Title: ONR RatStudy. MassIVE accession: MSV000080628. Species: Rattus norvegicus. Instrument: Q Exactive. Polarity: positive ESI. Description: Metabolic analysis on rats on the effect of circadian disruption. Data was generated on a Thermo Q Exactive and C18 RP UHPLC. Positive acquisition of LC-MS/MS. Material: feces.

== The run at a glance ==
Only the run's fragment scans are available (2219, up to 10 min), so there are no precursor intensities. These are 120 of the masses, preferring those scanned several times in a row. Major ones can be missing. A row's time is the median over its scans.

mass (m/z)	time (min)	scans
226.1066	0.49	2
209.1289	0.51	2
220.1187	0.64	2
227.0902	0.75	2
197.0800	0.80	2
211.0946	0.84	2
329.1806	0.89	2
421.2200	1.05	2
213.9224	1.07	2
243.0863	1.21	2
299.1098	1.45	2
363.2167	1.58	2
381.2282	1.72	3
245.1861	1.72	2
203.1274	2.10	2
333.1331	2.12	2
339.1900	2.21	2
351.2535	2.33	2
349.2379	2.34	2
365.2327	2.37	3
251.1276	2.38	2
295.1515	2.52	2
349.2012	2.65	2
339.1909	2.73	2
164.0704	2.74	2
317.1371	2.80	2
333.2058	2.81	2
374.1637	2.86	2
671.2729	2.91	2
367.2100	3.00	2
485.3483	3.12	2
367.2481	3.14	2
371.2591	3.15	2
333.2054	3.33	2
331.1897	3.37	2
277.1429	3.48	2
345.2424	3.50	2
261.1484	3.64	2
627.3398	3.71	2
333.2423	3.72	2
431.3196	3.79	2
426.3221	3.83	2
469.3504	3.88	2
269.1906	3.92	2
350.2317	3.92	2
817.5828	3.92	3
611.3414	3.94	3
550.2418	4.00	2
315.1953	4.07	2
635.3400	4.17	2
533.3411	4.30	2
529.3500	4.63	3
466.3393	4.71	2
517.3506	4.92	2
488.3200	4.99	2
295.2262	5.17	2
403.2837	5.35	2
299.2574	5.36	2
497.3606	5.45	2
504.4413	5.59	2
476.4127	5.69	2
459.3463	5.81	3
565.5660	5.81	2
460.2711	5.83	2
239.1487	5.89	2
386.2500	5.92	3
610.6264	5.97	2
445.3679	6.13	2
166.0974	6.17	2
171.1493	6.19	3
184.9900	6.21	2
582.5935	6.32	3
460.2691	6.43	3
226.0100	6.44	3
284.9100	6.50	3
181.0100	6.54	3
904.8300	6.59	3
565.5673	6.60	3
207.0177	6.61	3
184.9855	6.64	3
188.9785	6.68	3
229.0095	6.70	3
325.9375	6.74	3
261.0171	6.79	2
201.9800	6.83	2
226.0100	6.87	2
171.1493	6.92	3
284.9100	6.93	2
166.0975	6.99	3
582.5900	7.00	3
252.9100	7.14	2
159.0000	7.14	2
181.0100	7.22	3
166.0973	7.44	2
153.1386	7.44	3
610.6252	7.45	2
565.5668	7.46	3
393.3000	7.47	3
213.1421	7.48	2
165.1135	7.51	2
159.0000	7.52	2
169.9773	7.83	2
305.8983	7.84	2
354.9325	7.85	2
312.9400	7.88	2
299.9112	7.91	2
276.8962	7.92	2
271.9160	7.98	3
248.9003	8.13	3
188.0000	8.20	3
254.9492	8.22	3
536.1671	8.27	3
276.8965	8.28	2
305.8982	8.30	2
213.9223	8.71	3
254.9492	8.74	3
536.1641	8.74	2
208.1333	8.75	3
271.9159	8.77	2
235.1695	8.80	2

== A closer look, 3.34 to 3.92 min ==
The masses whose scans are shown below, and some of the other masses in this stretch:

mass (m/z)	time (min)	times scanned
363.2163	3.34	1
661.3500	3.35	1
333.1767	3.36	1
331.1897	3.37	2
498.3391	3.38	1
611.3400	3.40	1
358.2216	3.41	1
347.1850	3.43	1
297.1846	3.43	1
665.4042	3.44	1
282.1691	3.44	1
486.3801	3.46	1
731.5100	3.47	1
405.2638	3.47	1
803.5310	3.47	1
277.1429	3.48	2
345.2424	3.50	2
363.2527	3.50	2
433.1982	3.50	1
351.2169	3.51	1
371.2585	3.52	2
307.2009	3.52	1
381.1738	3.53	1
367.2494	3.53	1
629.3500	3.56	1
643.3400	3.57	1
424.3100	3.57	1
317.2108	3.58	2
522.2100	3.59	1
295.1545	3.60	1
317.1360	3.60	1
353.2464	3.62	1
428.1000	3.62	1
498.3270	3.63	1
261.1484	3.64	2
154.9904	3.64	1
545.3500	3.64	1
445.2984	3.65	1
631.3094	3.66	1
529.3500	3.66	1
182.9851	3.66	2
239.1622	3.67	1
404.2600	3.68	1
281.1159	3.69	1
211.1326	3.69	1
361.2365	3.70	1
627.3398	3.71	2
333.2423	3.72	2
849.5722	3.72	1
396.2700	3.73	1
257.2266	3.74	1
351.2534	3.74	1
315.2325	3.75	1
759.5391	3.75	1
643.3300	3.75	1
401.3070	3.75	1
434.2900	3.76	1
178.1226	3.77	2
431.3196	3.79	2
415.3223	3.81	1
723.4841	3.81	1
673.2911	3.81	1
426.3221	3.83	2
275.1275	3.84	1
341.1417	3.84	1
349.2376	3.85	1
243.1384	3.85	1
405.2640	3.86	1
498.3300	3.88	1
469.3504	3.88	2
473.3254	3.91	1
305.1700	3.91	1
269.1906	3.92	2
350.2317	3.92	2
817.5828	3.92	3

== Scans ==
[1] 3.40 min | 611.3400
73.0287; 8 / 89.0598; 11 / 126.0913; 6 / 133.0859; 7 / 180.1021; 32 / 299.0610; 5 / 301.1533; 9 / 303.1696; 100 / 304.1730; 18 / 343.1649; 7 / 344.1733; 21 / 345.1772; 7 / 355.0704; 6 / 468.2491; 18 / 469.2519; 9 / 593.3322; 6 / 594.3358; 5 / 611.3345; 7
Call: C33H47N4O7+; most likely C33H46N4O7 as [M+H]+. No structure assigned. Likely class: Tetrapyrroles and derivatives.
Peaks:
- 73.0287 = C3H5O2+
- 126.0913 = C7H12NO+
- 180.1021 = C10H14NO2+
- 301.1533 = C17H21N2O3+
- 303.1696 = C17H23N2O3+
- 343.1649 = C19H23N2O4+
- 344.1733 = C19H24N2O4+•
- 468.2491 = C26H34N3O5+
- 593.3322 = C33H45N4O6+ (H2O lost)

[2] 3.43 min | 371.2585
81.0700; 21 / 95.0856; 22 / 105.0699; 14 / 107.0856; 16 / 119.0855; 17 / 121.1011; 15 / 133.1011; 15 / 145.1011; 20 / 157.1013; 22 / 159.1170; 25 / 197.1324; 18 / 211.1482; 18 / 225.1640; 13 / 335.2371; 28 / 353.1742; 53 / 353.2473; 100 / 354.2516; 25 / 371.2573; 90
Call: C24H35O3+; most likely C24H38O5 as [M+H-2H2O]+. No structure assigned. Likely class: Steroids and steroid derivatives.
Peaks:
- 81.0700 = C6H9+
- 95.0856 = C7H11+
- 105.0699 = C8H9+
- 107.0856 = C8H11+
- 119.0855 = C9H11+
- 133.1011 = C10H13+
- 145.1011 = C11H13+
- 157.1013 = C12H13+
- 159.1170 = C12H15+
- 197.1324 = C15H17+
- 211.1482 = C16H19+
- 225.1640 = C17H21+
- 335.2371 = C24H31O+ (2 H2O lost)
- 353.2473 = C24H33O2+ (H2O lost)
- 371.2573 = C24H35O3+ (precursor)
Possible structures for C24H38O5 [M+H-2H2O]+ (probability):
- CC(CCC(=O)O)C1CCC2C3C(=CC(O)C12C)C1(C)CCC(O)CC1CC3O: 0.12
- CC(CCC(=O)O)C1CCC2C3C(=O)C(O)C4CC(O)CCC4(C)C3CCC12C: 0.10
- CC(CCC(=O)O)C1CCC2C3C(O)C=C4CC(O)CCC4(C)C3C(O)CC12C: 0.03
- none of these: 0.75

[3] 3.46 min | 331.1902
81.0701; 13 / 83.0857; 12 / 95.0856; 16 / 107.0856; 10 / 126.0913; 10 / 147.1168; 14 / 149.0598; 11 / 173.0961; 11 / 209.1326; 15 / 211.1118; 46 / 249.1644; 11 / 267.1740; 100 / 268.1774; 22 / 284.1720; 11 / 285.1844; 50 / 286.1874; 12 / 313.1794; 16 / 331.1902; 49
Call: C20H27O4+; most likely C20H26O4 as [M+H]+. No structure assigned.
Peaks:
- 81.0701 = C6H9+
- 83.0857 = C6H11+
- 95.0856 = C7H11+
- 107.0856 = C8H11+
- 147.1168 = C11H15+
- 149.0598 = C9H9O2+
- 173.0961 = C12H13O+
- 209.1326 = C16H17+
- 211.1118 = C15H15O+
- 249.1644 = C19H21+
- 267.1740 = C19H23O+ (CH2O2 + H2O lost)
- 285.1844 = C19H25O2+ (CH2O2 lost)
- 313.1794 = C20H25O3+ (H2O lost)
- 331.1902 = C20H27O4+ (precursor)
Possible structures for C20H26O4 [M+H]+ (probability):
- 15-Hydroxy-7-oxodehydroabietic acid, CC(C)(O)c1ccc2c(c1)C(=O)CC1C(C)(C(=O)O)CCCC21C: 0.35
- C=C1C(=O)C23CCC4C(C)(C(=O)O)CCCC4(C)C2=CCC1(O)C3: 0.09
- C=C(CO)c1ccc2c(c1)C(O)CC1C(C)(C(=O)O)CCCC21C: 0.07
- C=C1C(=O)C23CC1CC=C2C1(C)CCCC(C)(C(=O)O)C1C(O)C3: 0.04
- none of these: 0.45

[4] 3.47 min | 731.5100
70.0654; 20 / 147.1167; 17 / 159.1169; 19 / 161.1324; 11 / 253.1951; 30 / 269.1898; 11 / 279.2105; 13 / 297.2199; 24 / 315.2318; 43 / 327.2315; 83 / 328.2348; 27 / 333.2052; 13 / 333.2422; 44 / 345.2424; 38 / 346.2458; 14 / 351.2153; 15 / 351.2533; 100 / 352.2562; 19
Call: Low-mass fragments fit 161.1324 C12H17+, 159.1169 C12H15+, 147.1167 C11H15+, 70.0654 C4H8N+. Commonly read as 70.0654 (proline immonium), though other structures fit.

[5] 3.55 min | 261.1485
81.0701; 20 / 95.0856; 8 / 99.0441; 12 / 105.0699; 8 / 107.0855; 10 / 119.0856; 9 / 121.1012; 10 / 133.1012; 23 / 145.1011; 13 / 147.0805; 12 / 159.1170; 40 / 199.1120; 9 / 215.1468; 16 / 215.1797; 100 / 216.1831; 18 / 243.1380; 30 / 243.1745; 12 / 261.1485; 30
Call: Composition C16H21O3+; not identified further.
Peaks:
- 81.0701 = C6H9+
- 95.0856 = C7H11+
- 99.0441 = C5H7O2+
- 105.0699 = C8H9+
- 107.0855 = C8H11+
- 119.0856 = C9H11+
- 133.1012 = C10H13+
- 145.1011 = C11H13+
- 147.0805 = C10H11O+
- 159.1170 = C12H15+
- 199.1120 = C14H15O+ (C2H6O2 lost)
- 243.1380 = C16H19O2+ (H2O lost)
- 261.1485 = C16H21O3+ (precursor)

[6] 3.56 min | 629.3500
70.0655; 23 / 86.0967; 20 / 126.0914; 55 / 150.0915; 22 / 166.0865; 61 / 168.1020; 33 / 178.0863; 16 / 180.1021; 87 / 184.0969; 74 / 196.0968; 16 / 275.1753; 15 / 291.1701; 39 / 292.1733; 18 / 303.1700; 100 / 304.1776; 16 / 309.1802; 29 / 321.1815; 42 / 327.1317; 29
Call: Ion formula probably C33H49N4O8+.
Peaks:
- 70.0655 = C4H8N+
- 86.0967 = C5H12N+
- 126.0914 = C7H12NO+
- 150.0915 = C9H12NO+
- 166.0865 = C9H12NO2+
- 168.1020 = C9H14NO2+
- 178.0863 = C10H12NO2+
- 180.1021 = C10H14NO2+
- 184.0969 = C9H14NO3+
- 196.0968 = C10H14NO3+
- 275.1753 = C16H23N2O2+
- 291.1701 = C16H23N2O3+
- 303.1700 = C17H23N2O3+
- 309.1802 = C16H25N2O4+
- 321.1815 = C17H25N2O4+

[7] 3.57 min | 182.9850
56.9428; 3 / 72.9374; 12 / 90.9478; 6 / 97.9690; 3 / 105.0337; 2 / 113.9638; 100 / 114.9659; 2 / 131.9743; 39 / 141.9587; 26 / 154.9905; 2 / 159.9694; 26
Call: Reads as inorganic or metal-containing ion.

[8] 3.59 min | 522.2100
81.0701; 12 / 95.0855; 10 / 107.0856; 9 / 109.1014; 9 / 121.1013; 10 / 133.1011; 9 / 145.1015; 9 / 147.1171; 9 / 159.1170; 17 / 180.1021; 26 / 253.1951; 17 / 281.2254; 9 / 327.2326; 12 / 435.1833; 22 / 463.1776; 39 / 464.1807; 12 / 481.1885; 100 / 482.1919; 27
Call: Tentative formulas, best first: C27H33NNaO8+ 0.15. Low-mass fragments fit 159.1170 C12H15+, 147.1171 C11H15+, 145.1015 C11H13+, 133.1011 C10H13+, 109.1014 C8H13+, 107.0856 C8H11+, 95.0855 C7H11+, 81.0701 C6H9+.

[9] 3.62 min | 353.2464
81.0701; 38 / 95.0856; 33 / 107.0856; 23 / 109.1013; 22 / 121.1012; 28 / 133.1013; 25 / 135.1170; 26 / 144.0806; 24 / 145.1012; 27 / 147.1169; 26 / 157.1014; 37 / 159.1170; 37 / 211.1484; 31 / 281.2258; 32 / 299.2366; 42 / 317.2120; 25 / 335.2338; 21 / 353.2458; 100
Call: Composition C24H33O2+; not identified further. Likely class: Steroids and steroid derivatives. Possibly formed in the source.
Peaks:
- 81.0701 = C6H9+
- 95.0856 = C7H11+
- 107.0856 = C8H11+
- 109.1013 = C8H13+
- 133.1013 = C10H13+
- 135.1170 = C10H15+
- 145.1012 = C11H13+
- 147.1169 = C11H15+
- 157.1014 = C12H13+
- 159.1170 = C12H15+
- 211.1484 = C16H19+
- 281.2258 = C21H29+ (C3H4O2 lost)
- 299.2366 = C21H31O+ (C3H2O lost)
- 353.2458 = C24H33O2+ (precursor)

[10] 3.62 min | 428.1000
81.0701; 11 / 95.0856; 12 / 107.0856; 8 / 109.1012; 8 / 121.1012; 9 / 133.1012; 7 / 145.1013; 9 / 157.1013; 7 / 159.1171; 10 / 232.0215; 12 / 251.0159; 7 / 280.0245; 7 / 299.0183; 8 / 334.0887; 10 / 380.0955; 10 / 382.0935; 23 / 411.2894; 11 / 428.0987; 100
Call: Tentative formulas, best first: C18H22NO9S+ 0.73. Top candidate: [M+H]+ of C18H21NO9S. Assuming C18H22NO9S+: peaks explained: 382.0935 C17H20NO7S+, 380.0955 C17H18NO9+, 159.1171 C12H15+, 157.1013 C12H13+, 145.1013 C11H13+, 133.1012 C10H13+, 109.1012 C8H13+, 107.0856 C8H11+, 95.0856 C7H11+, 81.0701 C6H9+. Neutral losses: CH2O2 to 382.0935, CH4S to 380.0955.

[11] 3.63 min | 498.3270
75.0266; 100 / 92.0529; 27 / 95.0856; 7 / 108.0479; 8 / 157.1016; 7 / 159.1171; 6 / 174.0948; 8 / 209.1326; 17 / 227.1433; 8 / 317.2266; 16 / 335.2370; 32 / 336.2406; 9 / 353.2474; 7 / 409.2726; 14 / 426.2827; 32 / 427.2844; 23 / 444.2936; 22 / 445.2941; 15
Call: C27H48NO5S+; most likely C27H47NO5S as [M+H]+. No structure assigned. Likely class: Steroids and steroid derivatives.
Peaks:
- 75.0266 = C3H7S+
- 92.0529 = C3H10NS+
- 95.0856 = C7H11+
- 108.0479 = C3H10NOS+
- 157.1016 = C12H13+
- 159.1171 = C12H15+
- 174.0948 = C8H16NOS+
- 209.1326 = C16H17+
- 227.1433 = C16H19O+
- 317.2266 = C24H29+
- 335.2370 = C24H31O+
- 353.2474 = C24H33O2+
- 426.2827 = C27H40NOS+
- 444.2936 = C27H42NO2S+ (3 H2O lost)
Possible structures for C27H47NO5S [M+H]+ (probability):
- CSCCNC(=O)CCC(C)C1CCC2C3C(O)C(O)C4CC(O)CCC4(C)C3CC(O)C12C (in silico): 0.14
- CSCCNC(=O)CCC(C)C1CCC2C3C(O)CC4(O)CC(O)CCC4(C)C3CC(O)C12C (in silico): 0.03
- none of these: 0.83

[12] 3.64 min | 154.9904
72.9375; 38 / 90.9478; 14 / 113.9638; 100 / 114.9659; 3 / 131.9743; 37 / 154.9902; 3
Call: Reads as inorganic or metal-containing ion.

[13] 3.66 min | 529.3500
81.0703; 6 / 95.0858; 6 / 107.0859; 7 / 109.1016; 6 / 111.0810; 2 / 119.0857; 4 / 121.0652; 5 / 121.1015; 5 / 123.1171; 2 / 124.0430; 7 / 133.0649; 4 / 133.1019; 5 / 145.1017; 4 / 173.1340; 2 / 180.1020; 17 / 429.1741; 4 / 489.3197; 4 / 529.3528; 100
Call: Low-mass fragments fit 145.1017 C11H13+, 133.1019 C10H13+, 123.1171 C9H15+, 119.0857 C9H11+, 111.0810 C7H11O+, 109.1016 C8H13+, 107.0859 C8H11+, 95.0858 C7H11+, 81.0703 C6H9+.

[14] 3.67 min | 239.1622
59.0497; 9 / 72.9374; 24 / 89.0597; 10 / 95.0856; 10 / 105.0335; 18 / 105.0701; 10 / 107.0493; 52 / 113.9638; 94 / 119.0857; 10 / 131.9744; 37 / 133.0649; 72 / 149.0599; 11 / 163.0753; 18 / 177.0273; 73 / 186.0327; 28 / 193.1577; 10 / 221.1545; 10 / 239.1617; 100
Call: Neutral losses: CH2O2 to 193.1577. Low-mass fragments fit 89.0597 C4H9O2+, 59.0497 C3H7O+.

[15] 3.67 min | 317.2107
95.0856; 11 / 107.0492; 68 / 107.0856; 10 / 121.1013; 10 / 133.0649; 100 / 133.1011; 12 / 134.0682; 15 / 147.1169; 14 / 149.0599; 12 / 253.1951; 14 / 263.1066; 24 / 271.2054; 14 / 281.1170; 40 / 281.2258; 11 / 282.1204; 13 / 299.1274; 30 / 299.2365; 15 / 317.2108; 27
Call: Composition C20H29O3+; not identified further.
Peaks:
- 95.0856 = C7H11+
- 107.0492 = C7H7O+
- 107.0856 = C8H11+
- 133.0649 = C9H9O+
- 133.1011 = C10H13+
- 147.1169 = C11H15+
- 149.0599 = C9H9O2+
- 253.1951 = C19H25+ (CH2O2 + H2O lost)
- 271.2054 = C19H27O+ (CH2O2 lost)
- 317.2108 = C20H29O3+ (precursor)

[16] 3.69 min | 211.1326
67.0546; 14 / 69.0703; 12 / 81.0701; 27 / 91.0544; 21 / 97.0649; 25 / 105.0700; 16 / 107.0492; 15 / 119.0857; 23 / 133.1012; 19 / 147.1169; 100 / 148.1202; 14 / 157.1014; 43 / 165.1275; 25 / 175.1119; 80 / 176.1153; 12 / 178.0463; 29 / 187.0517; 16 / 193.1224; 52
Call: Composition C12H19O3+; not identified further.
Peaks:
- 67.0546 = C5H7+
- 69.0703 = C5H9+
- 81.0701 = C6H9+
- 91.0544 = C7H7+
- 97.0649 = C6H9O+
- 105.0700 = C8H9+
- 107.0492 = C7H7O+
- 119.0857 = C9H11+ (C3H8O3 lost)
- 133.1012 = C10H13+ (C2H6O3 lost)
- 147.1169 = C11H15+ (CH2O2 + H2O lost)
- 157.1014 = C12H13+ (3 H2O lost)
- 165.1275 = C11H17O+ (CH2O2 lost)
- 175.1119 = C12H15O+ (2 H2O lost)
- 193.1224 = C12H17O2+ (H2O lost)

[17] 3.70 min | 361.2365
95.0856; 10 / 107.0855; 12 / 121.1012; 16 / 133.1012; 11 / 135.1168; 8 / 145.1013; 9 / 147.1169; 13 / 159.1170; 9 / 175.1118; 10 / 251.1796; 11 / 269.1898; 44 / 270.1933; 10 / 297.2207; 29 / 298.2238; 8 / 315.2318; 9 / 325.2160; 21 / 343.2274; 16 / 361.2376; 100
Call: Composition C22H33O4+; not identified further. Likely class: Steroids and steroid derivatives.
Peaks:
- 95.0856 = C7H11+
- 107.0855 = C8H11+
- 133.1012 = C10H13+
- 135.1168 = C10H15+
- 145.1013 = C11H13+
- 147.1169 = C11H15+
- 159.1170 = C12H15+
- 175.1118 = C12H15O+
- 251.1796 = C19H23+
- 269.1898 = C19H25O+ (C3H8O3 lost)
- 297.2207 = C21H29O+ (CH2O2 + H2O lost)
- 315.2318 = C21H31O2+ (CH2O2 lost)
- 325.2160 = C22H29O2+ (2 H2O lost)
- 343.2274 = C22H31O3+ (H2O lost)
- 361.2376 = C22H33O4+ (precursor)

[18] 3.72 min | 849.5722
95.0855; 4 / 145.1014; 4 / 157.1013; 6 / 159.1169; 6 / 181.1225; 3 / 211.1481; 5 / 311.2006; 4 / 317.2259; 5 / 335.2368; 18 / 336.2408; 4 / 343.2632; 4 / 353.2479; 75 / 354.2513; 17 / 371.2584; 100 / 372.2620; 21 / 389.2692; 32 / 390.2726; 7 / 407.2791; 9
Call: Composition C48H81O12+; not identified further. Likely class: Steroids and steroid derivatives.
Peaks:
- 157.1013 = C12H13+
- 159.1169 = C12H15+
- 211.1481 = C16H19+
- 311.2006 = C21H27O2+
- 317.2259 = C24H29+
- 335.2368 = C24H31O+
- 343.2632 = C23H35O2+
- 353.2479 = C24H33O2+
- 371.2584 = C24H35O3+
- 389.2692 = C24H37O4+
- 407.2791 = C24H39O5+

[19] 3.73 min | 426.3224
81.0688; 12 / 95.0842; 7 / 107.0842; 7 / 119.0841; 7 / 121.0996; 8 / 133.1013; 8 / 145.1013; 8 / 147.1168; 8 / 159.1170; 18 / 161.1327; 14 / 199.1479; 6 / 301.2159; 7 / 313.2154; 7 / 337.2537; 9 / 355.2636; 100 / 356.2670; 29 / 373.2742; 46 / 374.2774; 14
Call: Likely Muricholic acid, CC(CCC(=O)O)C1CCC2C3C(O)C(O)C4CC(O)CCC4(C)C3CCC12C (C24H40O5, [M+NH4]+). Likely class: Steroids and steroid derivatives.
Peaks:
- 81.0688 = C6H9+
- 133.1013 = C10H13+
- 145.1013 = C11H13+
- 147.1168 = C11H15+
- 159.1170 = C12H15+
- 161.1327 = C12H17+
- 199.1479 = C15H19+
- 313.2154 = C21H29O2+
- 337.2537 = C24H33O+
- 355.2636 = C24H35O2+
- 373.2742 = C24H37O3+ (2 H2O + NH3 lost)
Possible structures for C24H40O5 [M+NH4]+ (probability):
- Muricholic acid, CC(CCC(=O)O)C1CCC2C3C(O)C(O)C4CC(O)CCC4(C)C3CCC12C: 0.72
- CC(CCC(=O)O)C1CCC2C3C(O)CC4CC(O)CCC4(C)C3C(O)CC12C: 0.05
- none of these: 0.23

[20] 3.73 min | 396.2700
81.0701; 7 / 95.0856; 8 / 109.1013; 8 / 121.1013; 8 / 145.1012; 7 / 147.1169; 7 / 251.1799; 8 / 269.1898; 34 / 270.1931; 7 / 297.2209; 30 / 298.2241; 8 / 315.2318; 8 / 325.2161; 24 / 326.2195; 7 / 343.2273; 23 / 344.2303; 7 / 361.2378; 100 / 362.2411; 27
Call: Low-mass fragments fit 147.1169 C11H15+, 145.1012 C11H13+, 109.1013 C8H13+, 95.0856 C7H11+, 81.0701 C6H9+.

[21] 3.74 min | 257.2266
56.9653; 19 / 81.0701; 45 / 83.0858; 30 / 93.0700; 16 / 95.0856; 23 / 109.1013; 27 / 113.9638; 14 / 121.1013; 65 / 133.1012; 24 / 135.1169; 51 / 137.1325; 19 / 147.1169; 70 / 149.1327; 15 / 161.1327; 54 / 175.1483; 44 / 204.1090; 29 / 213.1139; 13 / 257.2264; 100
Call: Composition C19H29+; not identified further.
Peaks:
- 81.0701 = C6H9+
- 83.0858 = C6H11+
- 93.0700 = C7H9+
- 95.0856 = C7H11+
- 109.1013 = C8H13+
- 133.1012 = C10H13+
- 135.1169 = C10H15+
- 137.1325 = C10H17+
- 147.1169 = C11H15+
- 149.1327 = C11H17+
- 161.1327 = C12H17+ (C7H12 lost)
- 175.1483 = C13H19+ (C6H10 lost)
- 257.2264 = C19H29+ (precursor)
Possible structures (probability):
- Androstane-3,17-diol, CC12CCC3C(CCC4CC(O)CCC43C)C1CCC2O as [M+H-2H2O]+: 0.15
- CC12CCCC1C1CC=C3CC(O)CCC3(C)C1CC2 as [M+H-H2O]+: 0.09
- CC12CCCC=C1CCC1C2CCC2(C)C(O)CCC12 as [M+H-H2O]+: 0.09
- none of these: 0.67

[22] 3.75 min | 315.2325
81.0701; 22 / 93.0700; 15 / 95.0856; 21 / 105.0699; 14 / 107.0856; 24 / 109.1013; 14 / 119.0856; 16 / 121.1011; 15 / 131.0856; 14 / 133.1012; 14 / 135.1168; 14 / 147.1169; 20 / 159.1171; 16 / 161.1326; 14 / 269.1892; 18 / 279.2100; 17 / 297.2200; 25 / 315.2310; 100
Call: Composition C21H31O2+; not identified further. Likely class: Steroids and steroid derivatives.
Peaks:
- 81.0701 = C6H9+
- 93.0700 = C7H9+
- 95.0856 = C7H11+
- 105.0699 = C8H9+
- 107.0856 = C8H11+
- 109.1013 = C8H13+
- 119.0856 = C9H11+
- 131.0856 = C10H11+
- 133.1012 = C10H13+
- 135.1168 = C10H15+
- 147.1169 = C11H15+
- 159.1171 = C12H15+
- 161.1326 = C12H17+
- 269.1892 = C19H25O+ (C2H6O lost)
- 279.2100 = C21H27+ (2 H2O lost)
- 297.2200 = C21H29O+ (H2O lost)
- 315.2310 = C21H31O2+ (precursor)

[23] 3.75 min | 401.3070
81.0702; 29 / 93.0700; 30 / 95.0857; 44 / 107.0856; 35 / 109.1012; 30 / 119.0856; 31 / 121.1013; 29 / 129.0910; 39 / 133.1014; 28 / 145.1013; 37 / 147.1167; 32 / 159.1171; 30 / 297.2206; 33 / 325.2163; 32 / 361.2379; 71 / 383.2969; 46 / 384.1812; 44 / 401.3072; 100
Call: Ion formula probably C26H41O3+.
Peaks:
- 81.0702 = C6H9+
- 93.0700 = C7H9+
- 95.0857 = C7H11+
- 107.0856 = C8H11+
- 109.1012 = C8H13+
- 119.0856 = C9H11+
- 129.0910 = C7H13O2+
- 133.1014 = C10H13+
- 145.1013 = C11H13+
- 147.1167 = C11H15+
- 159.1171 = C12H15+
- 297.2206 = C21H29O+
- 383.2969 = C26H39O2+ (H2O lost)
- 401.3072 = C26H41O3+ (precursor)
Possible structures (probability):
- Maxacalcitol, C=C1C(=CC=C2CCCC3(C)C2CCC3C(C)OCCC(C)(C)O)CC(O)CC1O as [M+H-H2O]+: 0.07
- CCC1C(O)C2C(CC(O)C3(C)C(C(C)CCC(=O)O)CCC23)C2(C)CCC(O)CC12 as [M+H-2H2O]+: 0.05
- none of these: 0.88

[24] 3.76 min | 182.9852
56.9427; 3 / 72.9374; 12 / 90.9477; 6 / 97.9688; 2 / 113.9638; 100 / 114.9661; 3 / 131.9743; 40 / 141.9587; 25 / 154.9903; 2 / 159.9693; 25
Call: Reads as inorganic or metal-containing ion.

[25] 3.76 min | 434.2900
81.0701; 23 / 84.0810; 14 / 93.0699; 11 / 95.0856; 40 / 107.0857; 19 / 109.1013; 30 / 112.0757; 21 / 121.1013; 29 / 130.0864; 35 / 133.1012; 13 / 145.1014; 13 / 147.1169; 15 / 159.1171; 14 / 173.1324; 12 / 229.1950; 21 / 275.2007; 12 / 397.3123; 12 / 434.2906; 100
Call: Composition C25H40NO5+; not identified further.
Peaks:
- 81.0701 = C6H9+
- 84.0810 = C5H10N+
- 93.0699 = C7H9+
- 95.0856 = C7H11+
- 107.0857 = C8H11+
- 109.1013 = C8H13+
- 112.0757 = C6H10NO+
- 130.0864 = C6H12NO2+
- 133.1012 = C10H13+
- 145.1014 = C11H13+
- 147.1169 = C11H15+
- 159.1171 = C12H15+
- 173.1324 = C13H17+
- 229.1950 = C17H25+
- 275.2007 = C18H27O2+
- 434.2906 = C25H40NO5+ (precursor)

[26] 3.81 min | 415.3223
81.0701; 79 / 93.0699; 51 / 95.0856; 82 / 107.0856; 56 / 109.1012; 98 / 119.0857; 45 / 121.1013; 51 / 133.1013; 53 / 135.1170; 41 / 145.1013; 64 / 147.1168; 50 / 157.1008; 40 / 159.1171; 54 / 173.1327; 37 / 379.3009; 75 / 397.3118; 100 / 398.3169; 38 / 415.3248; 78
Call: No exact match. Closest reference: zymosterone, CC(C)=CCCC(C)C1CCC2C3=C(CCC21C)C1(C)CCC(=O)CC1CC3 ([M+H]+ 383.3308), shifted by +31.9898 (+O2). Ion C27H43O3+, neutral C27H42O3. Suggests two more oxygens. The scaffold is a hypothesis.
Peaks:
- 81.0701 = C6H9+
- 93.0699 = C7H9+
- 95.0856 = C7H11+
- 107.0856 = C8H11+
- 109.1012 = C8H13+
- 119.0857 = C9H11+
- 133.1013 = C10H13+
- 135.1170 = C10H15+
- 145.1013 = C11H13+
- 147.1168 = C11H15+
- 157.1008 = C12H13+
- 159.1171 = C12H15+
- 173.1327 = C13H17+
- 397.3118 = C27H41O2+ (H2O lost)
- 415.3248 = C27H43O3+ (precursor)

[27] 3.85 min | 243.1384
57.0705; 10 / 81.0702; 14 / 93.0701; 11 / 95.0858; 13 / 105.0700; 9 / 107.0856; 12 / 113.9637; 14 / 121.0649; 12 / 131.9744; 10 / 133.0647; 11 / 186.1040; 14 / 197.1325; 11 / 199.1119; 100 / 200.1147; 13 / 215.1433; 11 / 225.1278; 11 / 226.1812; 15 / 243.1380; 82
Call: Composition C16H19O2+; not identified further.
Peaks:
- 57.0705 = C4H9+
- 81.0702 = C6H9+
- 93.0701 = C7H9+
- 95.0858 = C7H11+
- 105.0700 = C8H9+
- 107.0856 = C8H11+
- 121.0649 = C8H9O+
- 133.0647 = C9H9O+
- 186.1040 = C13H14O+•
- 197.1325 = C15H17+ (CH2O2 lost)
- 199.1119 = C14H15O+ (C2H4O lost)
- 215.1433 = C15H19O+ (CO lost)
- 225.1278 = C16H17O+ (H2O lost)
- 243.1380 = C16H19O2+ (precursor)

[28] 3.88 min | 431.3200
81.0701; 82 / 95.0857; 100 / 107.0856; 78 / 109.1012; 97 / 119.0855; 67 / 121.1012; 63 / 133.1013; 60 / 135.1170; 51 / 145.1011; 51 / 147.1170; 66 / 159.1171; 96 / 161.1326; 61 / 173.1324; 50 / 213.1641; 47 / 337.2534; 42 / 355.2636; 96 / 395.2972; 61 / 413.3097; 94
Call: Neutral losses: H2O to 413.3097, 2 H2O to 395.2972. Low-mass fragments fit 173.1324 C13H17+, 161.1326 C12H17+, 159.1171 C12H15+, 147.1170 C11H15+, 145.1011 C11H13+, 135.1170 C10H15+, 133.1013 C10H13+, 119.0855 C9H11+, 109.1012 C8H13+, 107.0856 C8H11+, 95.0857 C7H11+, 81.0701 C6H9+.

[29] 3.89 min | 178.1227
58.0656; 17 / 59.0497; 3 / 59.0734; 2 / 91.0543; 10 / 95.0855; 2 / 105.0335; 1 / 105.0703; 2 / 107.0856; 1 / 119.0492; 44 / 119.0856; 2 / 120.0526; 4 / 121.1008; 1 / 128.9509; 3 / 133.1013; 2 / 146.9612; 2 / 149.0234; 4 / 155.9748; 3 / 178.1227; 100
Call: Tentatively trimethyl(phenacyl)azanium, C[N+](C)(C)CC(=O)c1ccccc1 (C11H16NO, [M]+).
Peaks:
- 58.0656 = C3H8N+
- 59.0497 = C3H7O+
- 91.0543 = C7H7+ (C4H9NO lost)
- 119.0492 = C8H7O+ (C3H9N lost)
- 133.1013 = C10H13+ (CH3NO lost)
- 178.1227 = C11H16NO+ (precursor)
Possible structures for C11H16NO [M]+ (probability):
- trimethyl(phenacyl)azanium, C[N+](C)(C)CC(=O)c1ccccc1: 0.61
- none of these: 0.39

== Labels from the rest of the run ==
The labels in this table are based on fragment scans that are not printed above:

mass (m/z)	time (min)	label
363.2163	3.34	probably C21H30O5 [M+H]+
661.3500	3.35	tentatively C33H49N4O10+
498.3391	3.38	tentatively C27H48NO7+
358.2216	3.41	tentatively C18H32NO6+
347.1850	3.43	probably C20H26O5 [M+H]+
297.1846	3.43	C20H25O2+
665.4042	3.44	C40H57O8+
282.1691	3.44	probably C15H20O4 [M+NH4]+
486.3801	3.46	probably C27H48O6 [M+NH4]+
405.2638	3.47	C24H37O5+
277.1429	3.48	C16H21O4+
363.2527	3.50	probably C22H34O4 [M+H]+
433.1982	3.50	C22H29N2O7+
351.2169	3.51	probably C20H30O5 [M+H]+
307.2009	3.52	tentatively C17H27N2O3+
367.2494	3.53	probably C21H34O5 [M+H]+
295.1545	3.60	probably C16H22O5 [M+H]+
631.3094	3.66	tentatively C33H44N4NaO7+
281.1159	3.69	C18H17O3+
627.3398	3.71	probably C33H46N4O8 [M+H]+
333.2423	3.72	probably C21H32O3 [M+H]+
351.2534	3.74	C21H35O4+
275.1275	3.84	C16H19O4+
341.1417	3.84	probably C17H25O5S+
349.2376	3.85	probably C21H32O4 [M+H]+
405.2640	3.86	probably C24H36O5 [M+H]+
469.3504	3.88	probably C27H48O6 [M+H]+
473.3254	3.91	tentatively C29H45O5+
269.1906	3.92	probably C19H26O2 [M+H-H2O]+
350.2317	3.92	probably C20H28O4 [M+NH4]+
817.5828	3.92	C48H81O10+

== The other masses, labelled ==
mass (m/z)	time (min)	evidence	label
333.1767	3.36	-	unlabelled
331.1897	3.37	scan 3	probably C20H26O4 [M+H]+
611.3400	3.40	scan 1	probably C33H46N4O7 [M+H]+
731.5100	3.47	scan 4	unlabelled
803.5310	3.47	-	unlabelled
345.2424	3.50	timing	probably [M+H-H2O]+ of the molecule that gives 363.2527 (C22H34O4)
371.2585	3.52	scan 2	probably C24H38O5 [M+H-2H2O]+
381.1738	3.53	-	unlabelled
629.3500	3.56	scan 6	tentatively C33H49N4O8+
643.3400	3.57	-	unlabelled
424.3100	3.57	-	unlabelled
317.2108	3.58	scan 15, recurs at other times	C20H29O3+ (perhaps background, or a peak's tail)
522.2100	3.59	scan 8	unlabelled
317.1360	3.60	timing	probably [M+Na]+ of the molecule that gives 295.1545 (C16H22O5)
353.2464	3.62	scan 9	C24H33O2+
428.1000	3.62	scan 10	unlabelled
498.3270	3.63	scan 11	probably C27H47NO5S [M+H]+
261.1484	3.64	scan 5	C16H21O3+
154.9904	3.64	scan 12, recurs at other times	probably an inorganic or metal-containing ion (perhaps background, or a peak's tail)
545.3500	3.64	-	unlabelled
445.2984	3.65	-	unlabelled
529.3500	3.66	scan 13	unlabelled
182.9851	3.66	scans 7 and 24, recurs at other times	probably an inorganic or metal-containing ion (perhaps background, or a peak's tail)
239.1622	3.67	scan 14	unlabelled
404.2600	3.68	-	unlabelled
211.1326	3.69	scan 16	C12H19O3+
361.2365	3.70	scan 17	C22H33O4+
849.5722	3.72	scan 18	C48H81O12+
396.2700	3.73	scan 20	unlabelled
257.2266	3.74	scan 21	C19H29+
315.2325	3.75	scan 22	C21H31O2+
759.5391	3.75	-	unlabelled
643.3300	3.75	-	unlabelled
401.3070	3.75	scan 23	tentatively C26H41O3+
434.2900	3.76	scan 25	C25H40NO5+
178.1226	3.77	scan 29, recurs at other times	tentatively trimethyl(phenacyl)azanium, C11H16NO [M]+ (perhaps background, or a peak's tail)
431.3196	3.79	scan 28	unlabelled
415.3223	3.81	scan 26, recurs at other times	probably C27H42O3 [M+H]+ (perhaps background, or a peak's tail)
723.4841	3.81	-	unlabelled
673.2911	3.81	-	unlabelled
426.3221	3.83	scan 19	likely Muricholic acid, C24H40O5 [M+NH4]+
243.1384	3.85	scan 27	C16H19O2+
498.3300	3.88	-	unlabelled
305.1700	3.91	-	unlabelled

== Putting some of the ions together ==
- At 3.50 min, 2 masses probably come from one molecule, C22H34O4: 363.2527 [M+H]+ and 345.2424 [M+H-H2O]+.
- At 3.60 min, 2 masses probably come from one molecule, C16H22O5: 295.1545 [M+H]+ and 317.1360 [M+Na]+.